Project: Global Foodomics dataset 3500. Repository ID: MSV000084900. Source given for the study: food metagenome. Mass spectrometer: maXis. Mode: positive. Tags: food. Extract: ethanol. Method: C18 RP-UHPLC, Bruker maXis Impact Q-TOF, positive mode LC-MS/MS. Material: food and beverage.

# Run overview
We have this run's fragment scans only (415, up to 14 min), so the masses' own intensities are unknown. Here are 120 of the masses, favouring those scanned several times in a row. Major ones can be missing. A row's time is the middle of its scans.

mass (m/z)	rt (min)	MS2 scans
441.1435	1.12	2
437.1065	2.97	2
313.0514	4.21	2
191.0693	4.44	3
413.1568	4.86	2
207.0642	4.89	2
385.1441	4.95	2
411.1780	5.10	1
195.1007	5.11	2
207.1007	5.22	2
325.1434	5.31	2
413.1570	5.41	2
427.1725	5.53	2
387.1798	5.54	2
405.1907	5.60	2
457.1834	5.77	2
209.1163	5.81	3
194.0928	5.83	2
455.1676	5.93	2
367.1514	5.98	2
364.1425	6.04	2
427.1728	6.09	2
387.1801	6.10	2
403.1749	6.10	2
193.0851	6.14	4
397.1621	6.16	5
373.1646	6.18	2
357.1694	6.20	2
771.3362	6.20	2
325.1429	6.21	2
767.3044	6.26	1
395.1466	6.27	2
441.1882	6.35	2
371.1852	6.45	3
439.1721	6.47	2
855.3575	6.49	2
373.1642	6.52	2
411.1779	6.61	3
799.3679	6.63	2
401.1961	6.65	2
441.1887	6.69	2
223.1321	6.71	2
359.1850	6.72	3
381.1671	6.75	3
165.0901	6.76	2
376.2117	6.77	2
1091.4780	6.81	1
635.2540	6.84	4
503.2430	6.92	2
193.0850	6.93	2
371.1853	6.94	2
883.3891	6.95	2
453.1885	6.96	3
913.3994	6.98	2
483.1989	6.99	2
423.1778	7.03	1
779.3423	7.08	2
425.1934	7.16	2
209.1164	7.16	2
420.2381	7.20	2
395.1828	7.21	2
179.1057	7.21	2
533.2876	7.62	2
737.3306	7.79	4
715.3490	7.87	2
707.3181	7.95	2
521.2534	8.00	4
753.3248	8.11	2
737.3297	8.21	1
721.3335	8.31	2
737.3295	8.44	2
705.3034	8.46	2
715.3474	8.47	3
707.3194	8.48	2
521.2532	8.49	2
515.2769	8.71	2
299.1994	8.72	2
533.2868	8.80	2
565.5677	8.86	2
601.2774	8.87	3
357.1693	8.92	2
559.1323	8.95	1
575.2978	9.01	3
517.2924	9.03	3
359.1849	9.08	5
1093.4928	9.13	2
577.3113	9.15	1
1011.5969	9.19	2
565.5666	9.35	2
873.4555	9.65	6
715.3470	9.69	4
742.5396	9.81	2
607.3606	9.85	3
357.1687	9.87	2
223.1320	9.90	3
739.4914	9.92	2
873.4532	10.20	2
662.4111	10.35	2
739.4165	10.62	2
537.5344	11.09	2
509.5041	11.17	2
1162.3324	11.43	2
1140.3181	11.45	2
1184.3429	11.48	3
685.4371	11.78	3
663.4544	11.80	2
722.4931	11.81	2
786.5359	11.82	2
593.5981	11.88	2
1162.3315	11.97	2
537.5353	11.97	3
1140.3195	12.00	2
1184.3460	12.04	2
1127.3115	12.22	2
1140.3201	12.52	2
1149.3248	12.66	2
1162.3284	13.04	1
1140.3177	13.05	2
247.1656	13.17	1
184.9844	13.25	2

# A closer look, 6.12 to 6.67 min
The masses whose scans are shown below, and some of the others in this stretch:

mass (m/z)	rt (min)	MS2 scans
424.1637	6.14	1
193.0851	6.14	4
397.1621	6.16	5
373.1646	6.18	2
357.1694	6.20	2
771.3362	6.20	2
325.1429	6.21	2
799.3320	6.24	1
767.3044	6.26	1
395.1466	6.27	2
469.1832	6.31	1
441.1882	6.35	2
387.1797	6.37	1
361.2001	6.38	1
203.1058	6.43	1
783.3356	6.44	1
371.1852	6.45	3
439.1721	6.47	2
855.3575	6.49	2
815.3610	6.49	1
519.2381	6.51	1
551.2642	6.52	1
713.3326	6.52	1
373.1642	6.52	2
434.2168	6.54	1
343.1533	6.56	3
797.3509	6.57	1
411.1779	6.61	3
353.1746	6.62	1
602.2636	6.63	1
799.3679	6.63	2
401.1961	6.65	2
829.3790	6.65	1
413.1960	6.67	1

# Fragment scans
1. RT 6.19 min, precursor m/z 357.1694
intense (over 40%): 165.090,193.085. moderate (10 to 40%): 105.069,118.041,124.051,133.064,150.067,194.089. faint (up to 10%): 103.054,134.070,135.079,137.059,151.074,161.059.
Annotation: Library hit: 4-[2-(2,6-dimethoxy-4-prop-2-enylphenoxy)-1-hydroxypropyl]-2-methoxyphenol; C21H26O6; [M+H-H2O]+; C=CCc1cc(OC)c(OC(C)C(O)c2ccc(O)c(OC)c2)c(OC)c1.
Fragment ions: 103.054 = C8H7+ | 105.069 = C8H9+ | 118.041 = C8H6O+• | 124.051 = C7H8O2+• | 133.064 = C9H9O+ | 135.079 = C9H11O+ | 137.059 = C8H9O2+ | 150.067 = C9H10O2+• | 151.074 = C9H11O2+ | 161.059 = C10H9O2+ loss of C11H16O3 | 165.090 = C10H13O2+ loss of C11H12O3 | 193.085 = C11H13O3+ loss of C10H12O2

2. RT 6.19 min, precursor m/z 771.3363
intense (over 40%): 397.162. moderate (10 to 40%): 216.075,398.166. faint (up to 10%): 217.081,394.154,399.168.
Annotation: Comes out with scan 1, and the two masses fit one molecule, C21H26O6, as [M+H-H2O]+ there and [2M+Na]+ here. That would make the ion C42H52NaO12+.
Fragment ions: 216.075 = C11H13NaO3+•

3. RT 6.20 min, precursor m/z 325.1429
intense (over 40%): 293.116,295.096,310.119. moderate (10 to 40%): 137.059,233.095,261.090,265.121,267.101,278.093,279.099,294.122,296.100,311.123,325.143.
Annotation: Best ion formula, uncertain: C20H21O4+. A better scan would help confirm this. (p = 0.71).
Fragment ions: 137.059 = C8H9O2+ loss of C12H12O2 | 233.095 = C17H13O+ loss of C3H8O3 | 261.090 = C18H13O2+ | 265.121 = C18H17O2+ loss of C2H4O2 | 267.101 = C17H15O3+ loss of C3H6O | 278.093 = C18H14O3+• | 279.099 = C18H15O3+ loss of C2H6O | 293.116 = C19H17O3+ loss of CH4O | 295.096 = C18H15O4+ loss of C2H6 | 310.119 = C19H18O4+• | 325.143 = C20H21O4+ precursor

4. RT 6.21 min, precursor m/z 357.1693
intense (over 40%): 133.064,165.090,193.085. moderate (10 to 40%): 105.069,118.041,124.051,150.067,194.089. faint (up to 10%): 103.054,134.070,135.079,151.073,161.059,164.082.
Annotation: Level 2: 4-[2-(2,6-dimethoxy-4-prop-2-enylphenoxy)-1-hydroxypropyl]-2-methoxyphenol | C21H26O6 | [M+H-H2O]+ | C=CCc1cc(OC)c(OC(C)C(O)c2ccc(O)c(OC)c2)c(OC)c1.
Fragment ions: 103.054 = C8H7+ | 105.069 = C8H9+ | 118.041 = C8H6O+• | 124.051 = C7H8O2+• | 133.064 = C9H9O+ | 135.079 = C9H11O+ | 150.067 = C9H10O2+• | 151.073 = C9H11O2+ | 161.059 = C10H9O2+ loss of C11H16O3 | 165.090 = C10H13O2+ loss of C11H12O3 | 193.085 = C11H13O3+ loss of C10H12O2

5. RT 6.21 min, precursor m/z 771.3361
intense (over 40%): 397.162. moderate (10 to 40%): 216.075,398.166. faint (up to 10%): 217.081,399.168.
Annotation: Comes out with scan 1, and the two masses fit one molecule, C21H26O6, as [M+H-H2O]+ there and [2M+Na]+ here. That would make the ion C42H52NaO12+.
Fragment ions: 216.075 = C11H13NaO3+•

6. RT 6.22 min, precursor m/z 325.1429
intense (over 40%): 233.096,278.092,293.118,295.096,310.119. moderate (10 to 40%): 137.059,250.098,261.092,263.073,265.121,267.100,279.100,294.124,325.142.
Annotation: Best ion formula, uncertain: C20H21O4+. A better scan would help confirm this. (p = 0.70).
Fragment ions: 137.059 = C8H9O2+ loss of C12H12O2 | 233.096 = C17H13O+ loss of C3H8O3 | 250.098 = C17H14O2+• | 265.121 = C18H17O2+ loss of C2H4O2 | 267.100 = C17H15O3+ loss of C3H6O | 278.092 = C18H14O3+• | 279.100 = C18H15O3+ loss of C2H6O | 294.124 = C19H18O3+• | 295.096 = C18H15O4+ loss of C2H6 | 310.119 = C19H18O4+• | 325.142 = C20H21O4+ precursor

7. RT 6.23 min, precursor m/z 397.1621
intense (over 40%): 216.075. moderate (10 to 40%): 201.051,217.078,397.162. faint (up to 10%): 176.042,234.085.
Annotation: Putatively 4-[2-(2,6-dimethoxy-4-prop-2-enylphenoxy)-1-hydroxypropyl]-2-methoxyphenol (C21H26O6, [M+Na]+): C=CCc1cc(OC)c(OC(C)C(O)c2ccc(O)c(OC)c2)c(OC)c1.
Fragment ions: 201.051 = C10H10NaO3+ loss of C11H16O3 | 216.075 = C11H13NaO3+• | 397.162 = C21H26NaO6+ precursor

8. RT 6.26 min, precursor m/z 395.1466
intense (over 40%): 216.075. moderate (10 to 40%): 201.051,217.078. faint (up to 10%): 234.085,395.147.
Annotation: [M+Na]+ of C21H24O6; a weak lead is C=CCc1cc(OC)c(OC(C)C(O)c2ccc3c(c2)OCO3)c(OC)c1 or something close to it. (p = 0.51).
Fragment ions: 201.051 = C10H10NaO3+ loss of C11H14O3 | 216.075 = C11H13NaO3+• | 395.147 = C21H24NaO6+ precursor
Candidates for C21H24O6 [M+Na]+, with the chance of each: C=CCc1cc(OC)c(OC(C)C(O)c2ccc3c(c2)OCO3)c(OC)c1 40% | something else 60%

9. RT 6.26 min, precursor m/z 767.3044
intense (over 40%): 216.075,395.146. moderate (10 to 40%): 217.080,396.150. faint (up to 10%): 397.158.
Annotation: Comes out with scan 8, and together they fit one molecule, C21H24O6, as [M+Na]+ there and [2M+Na]+ here. So this ion is probably C42H48NaO12+.
Fragment ions: 216.075 = C11H13NaO3+•

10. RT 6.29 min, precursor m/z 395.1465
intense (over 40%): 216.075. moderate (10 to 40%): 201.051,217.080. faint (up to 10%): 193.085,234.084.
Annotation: [M+Na]+ of C21H24O6; a weak lead is C=CCc1cc(OC)c(OC(C)C(O)c2ccc3c(c2)OCO3)c(OC)c1 or something close to it. (p = 0.51).
Fragment ions: 201.051 = C10H10NaO3+ loss of C11H14O3 | 216.075 = C11H13NaO3+•
Candidates for C21H24O6 [M+Na]+, with the chance of each: C=CCc1cc(OC)c(OC(C)C(O)c2ccc3c(c2)OCO3)c(OC)c1 40% | something else 60%

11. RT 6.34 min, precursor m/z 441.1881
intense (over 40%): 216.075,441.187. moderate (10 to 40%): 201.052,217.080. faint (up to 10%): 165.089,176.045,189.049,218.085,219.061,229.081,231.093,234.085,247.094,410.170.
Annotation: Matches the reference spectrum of 2-(4-Allyl-2,6-dimethoxyphenoxy)-1-(3,4,5-trimethoxyphenyl)-1-propanol. Formula C23H30O7, ion [M+Na]+, structure C=CCc1cc(OC)c(OC(C)C(O)c2cc(OC)c(OC)c(OC)c2)c(OC)c1.
Fragment ions: 201.052 = C10H10NaO3+ | 216.075 = C11H13NaO3+• | 219.061 = C10H12NaO4+ | 441.187 = C23H30NaO7+ precursor

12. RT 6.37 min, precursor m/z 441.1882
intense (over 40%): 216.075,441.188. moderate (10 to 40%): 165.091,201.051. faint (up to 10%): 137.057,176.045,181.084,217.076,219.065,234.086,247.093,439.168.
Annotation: Tentatively C=CCc1cc(OC)c(OC(C)C(O)c2cc(OC)c(OC)c(OC)c2)c(OC)c1 (C23H30O7, [M+Na]+). (p = 0.63).
Fragment ions: 165.091 = C10H13O2+ | 201.051 = C10H10NaO3+ | 216.075 = C11H13NaO3+• | 219.065 = C12H11O4+ | 441.188 = C23H30NaO7+ precursor
Candidates for C23H30O7 [M+Na]+, with the chance of each: C=CCc1cc(OC)c(OC(C)C(O)c2cc(OC)c(OC)c(OC)c2)c(OC)c1 63% | something else 37%

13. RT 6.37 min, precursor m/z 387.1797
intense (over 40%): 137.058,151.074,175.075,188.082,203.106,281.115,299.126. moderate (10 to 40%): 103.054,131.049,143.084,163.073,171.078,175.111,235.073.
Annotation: Likely formula C22H26O6 ([M+H]+, ion C22H27O6+). (p = 0.71).
Fragment ions: 103.054 = C8H7+ | 131.049 = C9H7O+ | 137.058 = C8H9O2+ | 143.084 = C11H11+ | 151.074 = C9H11O2+ | 171.078 = C12H11O+ | 175.075 = C11H11O2+ | 175.111 = C12H15O+ | 188.082 = C12H12O2+• | 203.106 = C13H15O2+ loss of C9H12O4 | 281.115 = C18H17O3+ loss of C4H10O3 | 299.126 = C18H19O4+ loss of C4H8O2

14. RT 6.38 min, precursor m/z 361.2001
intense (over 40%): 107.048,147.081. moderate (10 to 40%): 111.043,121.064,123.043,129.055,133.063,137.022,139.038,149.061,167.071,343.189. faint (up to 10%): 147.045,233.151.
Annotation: Tentatively O=C(CCCCCCCCc1ccc(O)cc1)C1=C(O)CC(O)CC1=O (C21H28O5, [M+H]+). (p = 0.63).
Fragment ions: 107.048 = C7H7O+ | 111.043 = C6H7O2+ | 121.064 = C8H9O+ | 123.043 = C7H7O2+ | 129.055 = C6H9O3+ | 133.063 = C9H9O+ | 137.022 = C7H5O3+ | 139.038 = C7H7O3+ | 147.081 = C10H11O+ | 167.071 = C9H11O3+ loss of C12H18O2 | 343.189 = C21H27O4+ loss of H2O
Candidates for C21H28O5 [M+H]+, with the chance of each: O=C(CCCCCCCCc1ccc(O)cc1)C1=C(O)CC(O)CC1=O 63% | O=C(CCCCCCCCc1ccc(O)cc1)C1=C(O)C(O)CCC1=O (in silico) 3% | something else 34%

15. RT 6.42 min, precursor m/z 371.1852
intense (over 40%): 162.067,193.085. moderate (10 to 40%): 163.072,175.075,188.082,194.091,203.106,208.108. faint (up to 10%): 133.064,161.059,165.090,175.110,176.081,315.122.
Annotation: Likely formula C22H26O5 ([M+H]+, ion C22H27O5+). (p = 0.92).
Fragment ions: 133.064 = C9H9O+ | 161.059 = C10H9O2+ | 162.067 = C10H10O2+• | 165.090 = C10H13O2+ | 175.075 = C11H11O2+ loss of C11H16O3 | 175.110 = C12H15O+ loss of C10H12O4 | 188.082 = C12H12O2+• | 193.085 = C11H13O3+ loss of C11H14O2 | 203.106 = C13H15O2+ loss of C9H12O3 | 208.108 = C12H16O3+• | 315.122 = C18H19O5+ loss of C4H8
Candidates, with the chance of each: C=CCc1ccc(OC(C)C(O)c2cc(OC)c(OC)c(OC)c2)c(OC)c1 as [M+H-H2O]+ 7% | C=CCc1cc(OC)c2c(c1)C(C)C(c1cc(OC)c(OC)c(OC)c1)O2 as [M+H]+ (in silico) 6% | C=CCc1cc2c(cc1OC)OC(c1cc(OC)c(OC)c(OC)c1)C2C as [M+H]+ (in silico) 5% | something else 82%

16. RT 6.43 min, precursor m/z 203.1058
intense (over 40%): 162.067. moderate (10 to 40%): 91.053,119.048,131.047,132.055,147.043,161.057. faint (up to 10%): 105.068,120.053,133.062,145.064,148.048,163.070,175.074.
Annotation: Ion formula C13H15O2+; adduct and structure open. (p = 1.00).
Fragment ions: 91.053 = C7H7+ loss of C6H8O2 | 119.048 = C8H7O+ loss of C5H8O | 131.047 = C9H7O+ loss of C4H8O | 132.055 = C9H8O+• | 145.064 = C10H9O+ loss of C3H6O | 147.043 = C9H7O2+ loss of C4H8 | 162.067 = C10H10O2+• | 175.074 = C11H11O2+ loss of C2H4

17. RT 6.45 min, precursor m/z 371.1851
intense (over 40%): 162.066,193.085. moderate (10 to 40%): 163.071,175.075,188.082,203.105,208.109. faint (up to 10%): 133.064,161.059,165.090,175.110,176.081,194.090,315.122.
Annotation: Likely formula C22H26O5 ([M+H]+, ion C22H27O5+). (p = 0.92).
Fragment ions: 133.064 = C9H9O+ | 161.059 = C10H9O2+ | 162.066 = C10H10O2+• | 165.090 = C10H13O2+ | 175.075 = C11H11O2+ loss of C11H16O3 | 175.110 = C12H15O+ loss of C10H12O4 | 188.082 = C12H12O2+• | 193.085 = C11H13O3+ loss of C11H14O2 | 203.105 = C13H15O2+ loss of C9H12O3 | 208.109 = C12H16O3+• | 315.122 = C18H19O5+ loss of C4H8
Candidates, with the chance of each: C=CCc1ccc(OC(C)C(O)c2cc(OC)c(OC)c(OC)c2)c(OC)c1 as [M+H-H2O]+ 7% | C=CCc1cc(OC)c2c(c1)C(C)C(c1cc(OC)c(OC)c(OC)c1)O2 as [M+H]+ (in silico) 6% | C=CCc1cc2c(cc1OC)OC(c1cc(OC)c(OC)c(OC)c1)C2C as [M+H]+ (in silico) 5% | something else 82%

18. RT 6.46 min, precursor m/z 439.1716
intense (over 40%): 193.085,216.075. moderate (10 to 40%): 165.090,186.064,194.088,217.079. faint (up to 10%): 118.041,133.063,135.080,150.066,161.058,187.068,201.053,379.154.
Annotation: [M+Na]+ of C23H28O7; a weak lead is C=CCc1cc(OC)c(OC(C)C(OC(C)=O)c2ccc(O)c(OC)c2)c(OC)c1 or something close to it. (p = 0.52).
Fragment ions: 133.063 = C9H9O+ | 135.080 = C9H11O+ | 161.058 = C10H9O2+ | 165.090 = C10H13O2+ | 186.064 = C10H11NaO2+• | 193.085 = C11H13O3+ | 201.053 = C12H9O3+ | 216.075 = C11H13NaO3+• | 379.154 = C23H23O5+
Candidates for C23H28O7 [M+Na]+, with the chance of each: C=CCc1cc(OC)c(OC(C)C(OC(C)=O)c2ccc(O)c(OC)c2)c(OC)c1 36% | something else 64%

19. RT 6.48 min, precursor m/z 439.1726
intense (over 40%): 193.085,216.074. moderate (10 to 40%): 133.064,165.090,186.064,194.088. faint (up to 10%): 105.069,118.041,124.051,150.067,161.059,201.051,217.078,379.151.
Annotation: Ion formula C23H28NaO7+; adduct and structure open. (p = 1.00).
Fragment ions: 105.069 = C8H9+ | 133.064 = C9H9O+ | 161.059 = C10H9O2+ | 165.090 = C10H13O2+ | 186.064 = C10H11NaO2+• | 193.085 = C11H13O3+ | 201.051 = C10H10NaO3+ | 216.074 = C11H13NaO3+• | 379.151 = C21H24NaO5+ loss of C2H4O2

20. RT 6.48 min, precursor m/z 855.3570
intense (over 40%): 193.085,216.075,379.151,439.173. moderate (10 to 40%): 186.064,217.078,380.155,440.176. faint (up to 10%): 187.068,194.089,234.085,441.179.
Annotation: Comes out with scan 18, and together they fit one molecule, C23H28O7, as [M+Na]+ there and [2M+Na]+ here. [2M+Na]+ of C23H28O7; a weak lead is C=CCc1cc(OC)c(OC(C)C(OC(C)=O)c2ccc(O)c(OC)c2)c(OC)c1 or something close to it. This ion alone may not settle the call. (p = 0.51).
Fragment ions: 186.064 = C10H11NaO2+• | 193.085 = C11H13O3+ | 216.075 = C11H13NaO3+•

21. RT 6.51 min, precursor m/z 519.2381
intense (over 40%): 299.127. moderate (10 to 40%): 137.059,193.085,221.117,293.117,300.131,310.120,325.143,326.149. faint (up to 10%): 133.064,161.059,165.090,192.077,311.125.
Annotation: Best ion formula, uncertain: C31H35O7+. (p = 0.69).
Fragment ions: 133.064 = C9H9O+ | 137.059 = C8H9O2+ | 161.059 = C10H9O2+ | 165.090 = C10H13O2+ | 193.085 = C11H13O3+ | 221.117 = C13H17O3+ | 293.117 = C19H17O3+ | 299.127 = C18H19O4+ | 310.120 = C19H18O4+• | 325.143 = C20H21O4+ loss of C11H14O3 | 326.149 = C20H22O4+•

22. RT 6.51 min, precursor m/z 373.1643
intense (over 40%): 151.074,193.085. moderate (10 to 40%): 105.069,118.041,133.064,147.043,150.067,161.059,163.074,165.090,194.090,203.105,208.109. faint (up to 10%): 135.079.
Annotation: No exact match. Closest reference: 2-(4-Allyl-2,6-dimethoxyphenoxy)-1-(3,4,5-trimethoxyphenyl)-1-propanol, C=CCc1cc(OC)c(OC(C)C(O)c2cc(OC)c(OC)c(OC)c2)c(OC)c1 ([M+H-H2O]+ 401.1959), shifted by -28.0313 (-C2H4). Ion formula C21H25O6+. The formula is firmer than the structure.
Fragment ions: 105.069 = C8H9+ | 118.041 = C8H6O+• | 133.064 = C9H9O+ | 135.079 = C9H11O+ | 150.067 = C9H10O2+• | 151.074 = C9H11O2+ | 161.059 = C10H9O2+ | 163.074 = C10H11O2+ | 165.090 = C10H13O2+ | 193.085 = C11H13O3+ loss of C10H12O3 | 208.109 = C12H16O3+•

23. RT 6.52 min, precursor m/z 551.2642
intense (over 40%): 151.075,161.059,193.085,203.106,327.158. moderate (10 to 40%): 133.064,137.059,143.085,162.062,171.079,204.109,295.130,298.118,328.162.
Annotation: Best ion formula, uncertain: C32H39O8+. (p = 0.70).
Fragment ions: 133.064 = C9H9O+ | 137.059 = C8H9O2+ | 143.085 = C11H11+ | 151.075 = C9H11O2+ | 161.059 = C10H9O2+ | 171.079 = C12H11O+ | 193.085 = C11H13O3+ | 203.106 = C13H15O2+ | 295.130 = C19H19O3+ | 298.118 = C18H18O4+• | 327.158 = C20H23O4+

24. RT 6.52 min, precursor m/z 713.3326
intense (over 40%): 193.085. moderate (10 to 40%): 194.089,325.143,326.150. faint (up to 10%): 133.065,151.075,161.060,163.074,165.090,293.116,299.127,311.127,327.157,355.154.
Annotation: Best ion formula, uncertain: C42H49O10+. (p = 0.76).
Fragment ions: 165.090 = C10H13O2+ | 193.085 = C11H13O3+ | 299.127 = C18H19O4+ | 325.143 = C20H21O4+ | 326.150 = C20H22O4+• | 327.157 = C20H23O4+

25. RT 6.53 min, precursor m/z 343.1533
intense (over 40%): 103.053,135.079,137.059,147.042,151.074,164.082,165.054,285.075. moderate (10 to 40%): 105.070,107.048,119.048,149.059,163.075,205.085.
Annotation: Ion formula C20H23O5+; adduct and structure open. (p = 1.00).
Fragment ions: 103.053 = C8H7+ | 105.070 = C8H9+ | 107.048 = C7H7O+ | 119.048 = C8H7O+ | 135.079 = C9H11O+ | 137.059 = C8H9O2+ | 147.042 = C9H7O2+ loss of C11H16O3 | 149.059 = C9H9O2+ loss of C11H14O3 | 151.074 = C9H11O2+ loss of C11H12O3 | 163.075 = C10H11O2+ loss of C10H12O3 | 164.082 = C10H12O2+• | 165.054 = C9H9O3+ loss of C11H14O2 | 205.085 = C12H13O3+ loss of C8H10O2 | 285.075 = C16H13O5+ loss of C4H10

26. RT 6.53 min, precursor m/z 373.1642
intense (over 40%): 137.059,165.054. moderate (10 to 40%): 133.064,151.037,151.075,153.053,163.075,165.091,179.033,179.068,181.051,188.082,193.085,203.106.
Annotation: Likely formula C21H24O6 ([M+H]+, ion C21H25O6+). (p = 0.90).
Fragment ions: 133.064 = C9H9O+ | 137.059 = C8H9O2+ | 151.037 = C8H7O3+ | 151.075 = C9H11O2+ | 153.053 = C8H9O3+ | 163.075 = C10H11O2+ | 165.054 = C9H9O3+ | 165.091 = C10H13O2+ | 179.033 = C9H7O4+ loss of C12H18O2 | 179.068 = C10H11O3+ loss of C11H14O3 | 188.082 = C12H12O2+• | 193.085 = C11H13O3+ loss of C10H12O3 | 203.106 = C13H15O2+ loss of C8H10O4
Candidates for C21H24O6 [M+H]+, with the chance of each: COc1cc(C2OC(c3cc(OC)c4c(c3)OCO4)C(C)C2C)ccc1O (in silico) 14% | C=CCC12CC(OC)C(=O)C=C1OC(c1cc(OC)c3c(c1)OCO3)C2C 6% | something else 80%

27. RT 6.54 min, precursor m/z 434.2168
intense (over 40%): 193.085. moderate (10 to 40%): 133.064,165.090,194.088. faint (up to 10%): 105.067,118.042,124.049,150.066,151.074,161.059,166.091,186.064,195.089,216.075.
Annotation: Elutes with scan 18, and the two masses fit one molecule, C23H28O7, as [M+Na]+ there and [M+NH4]+ here. So this ion is probably C23H32NO7+.
Fragment ions: 133.064 = C9H9O+ | 161.059 = C10H9O2+ | 165.090 = C10H13O2+ | 193.085 = C11H13O3+
Candidates for C23H28O7 [M+NH4]+, with the chance of each: C=CCc1cc(OC)c(OC(C)C(OC(C)=O)c2ccc(O)c(OC)c2)c(OC)c1 18% | something else 82%

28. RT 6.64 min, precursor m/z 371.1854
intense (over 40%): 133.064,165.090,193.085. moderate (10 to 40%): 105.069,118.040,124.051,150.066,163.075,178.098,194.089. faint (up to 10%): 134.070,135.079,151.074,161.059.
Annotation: Tentatively C=CCc1cc(OC)c(OC(C)C(O)c2ccc(OC)c(OC)c2)c(OC)c1 (C22H28O6, [M+H-H2O]+). (p = 0.56).
Fragment ions: 105.069 = C8H9+ | 118.040 = C8H6O+• | 124.051 = C7H8O2+• | 133.064 = C9H9O+ | 135.079 = C9H11O+ | 150.066 = C9H10O2+• | 151.074 = C9H11O2+ | 161.059 = C10H9O2+ | 163.075 = C10H11O2+ | 165.090 = C10H13O2+ | 178.098 = C11H14O2+• | 193.085 = C11H13O3+ loss of C11H14O2
Candidates for C22H28O6 [M+H-H2O]+, with the chance of each: C=CCc1cc(OC)c(OC(C)C(O)c2ccc(OC)c(OC)c2)c(OC)c1 56% | C=CCc1cc(OC)c(OC(C)C(OC)c2ccc(O)c(OC)c2)c(OC)c1 11% | something else 33%

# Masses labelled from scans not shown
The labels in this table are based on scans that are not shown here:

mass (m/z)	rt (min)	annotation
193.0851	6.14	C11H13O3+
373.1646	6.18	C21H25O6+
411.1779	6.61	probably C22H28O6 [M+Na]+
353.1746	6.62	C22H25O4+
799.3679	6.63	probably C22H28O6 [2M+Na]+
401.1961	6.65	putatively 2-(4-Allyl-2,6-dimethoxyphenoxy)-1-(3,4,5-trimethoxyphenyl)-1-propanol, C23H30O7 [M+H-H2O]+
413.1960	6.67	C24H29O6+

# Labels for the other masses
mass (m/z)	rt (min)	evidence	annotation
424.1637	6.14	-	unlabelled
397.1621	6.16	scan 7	putatively 4-[2-(2,6-dimethoxy-4-prop-2-enylphenoxy)-1-hydroxypropyl]-2-methoxyphenol, C21H26O6 [M+Na]+
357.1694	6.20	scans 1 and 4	putatively 4-[2-(2,6-dimethoxy-4-prop-2-enylphenoxy)-1-hydroxypropyl]-2-methoxyphenol, C21H26O6 [M+H-H2O]+
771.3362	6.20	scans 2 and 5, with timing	probably [2M+Na]+ of the molecule that gives 397.1621 (C21H26O6)
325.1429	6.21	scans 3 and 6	tentatively C20H21O4+
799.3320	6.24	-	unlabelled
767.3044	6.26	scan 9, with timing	probably [2M+Na]+ of the molecule that gives 395.1466 (C21H24O6)
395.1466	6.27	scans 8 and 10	tentatively C=CCc1cc(OC)c(OC(C)C(O)c2ccc3c(c2)OCO3)c(OC)c1 or an isomer, C21H24O6 [M+Na]+
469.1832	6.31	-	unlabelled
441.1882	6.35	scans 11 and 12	putatively 2-(4-Allyl-2,6-dimethoxyphenoxy)-1-(3,4,5-trimethoxyphenyl)-1-propanol, C23H30O7 [M+Na]+
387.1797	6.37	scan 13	probably C22H26O6 [M+H]+
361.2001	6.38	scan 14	tentatively O=C(CCCCCCCCc1ccc(O)cc1)C1=C(O)CC(O)CC1=O, C21H28O5 [M+H]+
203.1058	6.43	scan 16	C13H15O2+
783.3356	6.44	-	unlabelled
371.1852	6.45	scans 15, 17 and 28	tentatively C=CCc1cc(OC)c(OC(C)C(O)c2ccc(OC)c(OC)c2)c(OC)c1, C22H28O6 [M+H-H2O]+
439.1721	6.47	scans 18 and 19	tentatively C=CCc1cc(OC)c(OC(C)C(OC(C)=O)c2ccc(O)c(OC)c2)c(OC)c1 or an isomer, C23H28O7 [M+Na]+
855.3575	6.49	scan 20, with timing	probably [2M+Na]+ of the molecule that gives 439.1721 (C23H28O7)
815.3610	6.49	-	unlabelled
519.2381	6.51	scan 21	tentatively C31H35O7+
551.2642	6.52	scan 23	tentatively C32H39O8+
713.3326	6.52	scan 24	tentatively C42H49O10+
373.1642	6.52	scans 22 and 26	probably C21H24O6 [M+H]+
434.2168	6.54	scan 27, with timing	probably [M+NH4]+ of the molecule that gives 439.1721 (C23H28O7)
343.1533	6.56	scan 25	C20H23O5+
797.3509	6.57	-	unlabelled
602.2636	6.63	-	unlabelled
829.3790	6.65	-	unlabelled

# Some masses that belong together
- At 6.16 min, 2 masses probably come from one molecule, putatively 4-[2-(2,6-dimethoxy-4-prop-2-enylphenoxy)-1-hydroxypropyl]-2-methoxyphenol (C21H26O6): 397.1621 [M+Na]+ and 771.3362 [2M+Na]+.
- At 6.27 min, 2 masses probably come from one molecule, tentatively C=CCc1cc(OC)c(OC(C)C(O)c2ccc3c(c2)OCO3)c(OC)c1 or an isomer (C21H24O6): 395.1466 [M+Na]+ and 767.3044 [2M+Na]+.
- At 6.47 min, 3 masses probably come from one molecule, tentatively C=CCc1cc(OC)c(OC(C)C(OC(C)=O)c2ccc(O)c(OC)c2)c(OC)c1 or an isomer (C23H28O7): 439.1721 [M+Na]+, 434.2168 [M+NH4]+ and 855.3575 [2M+Na]+.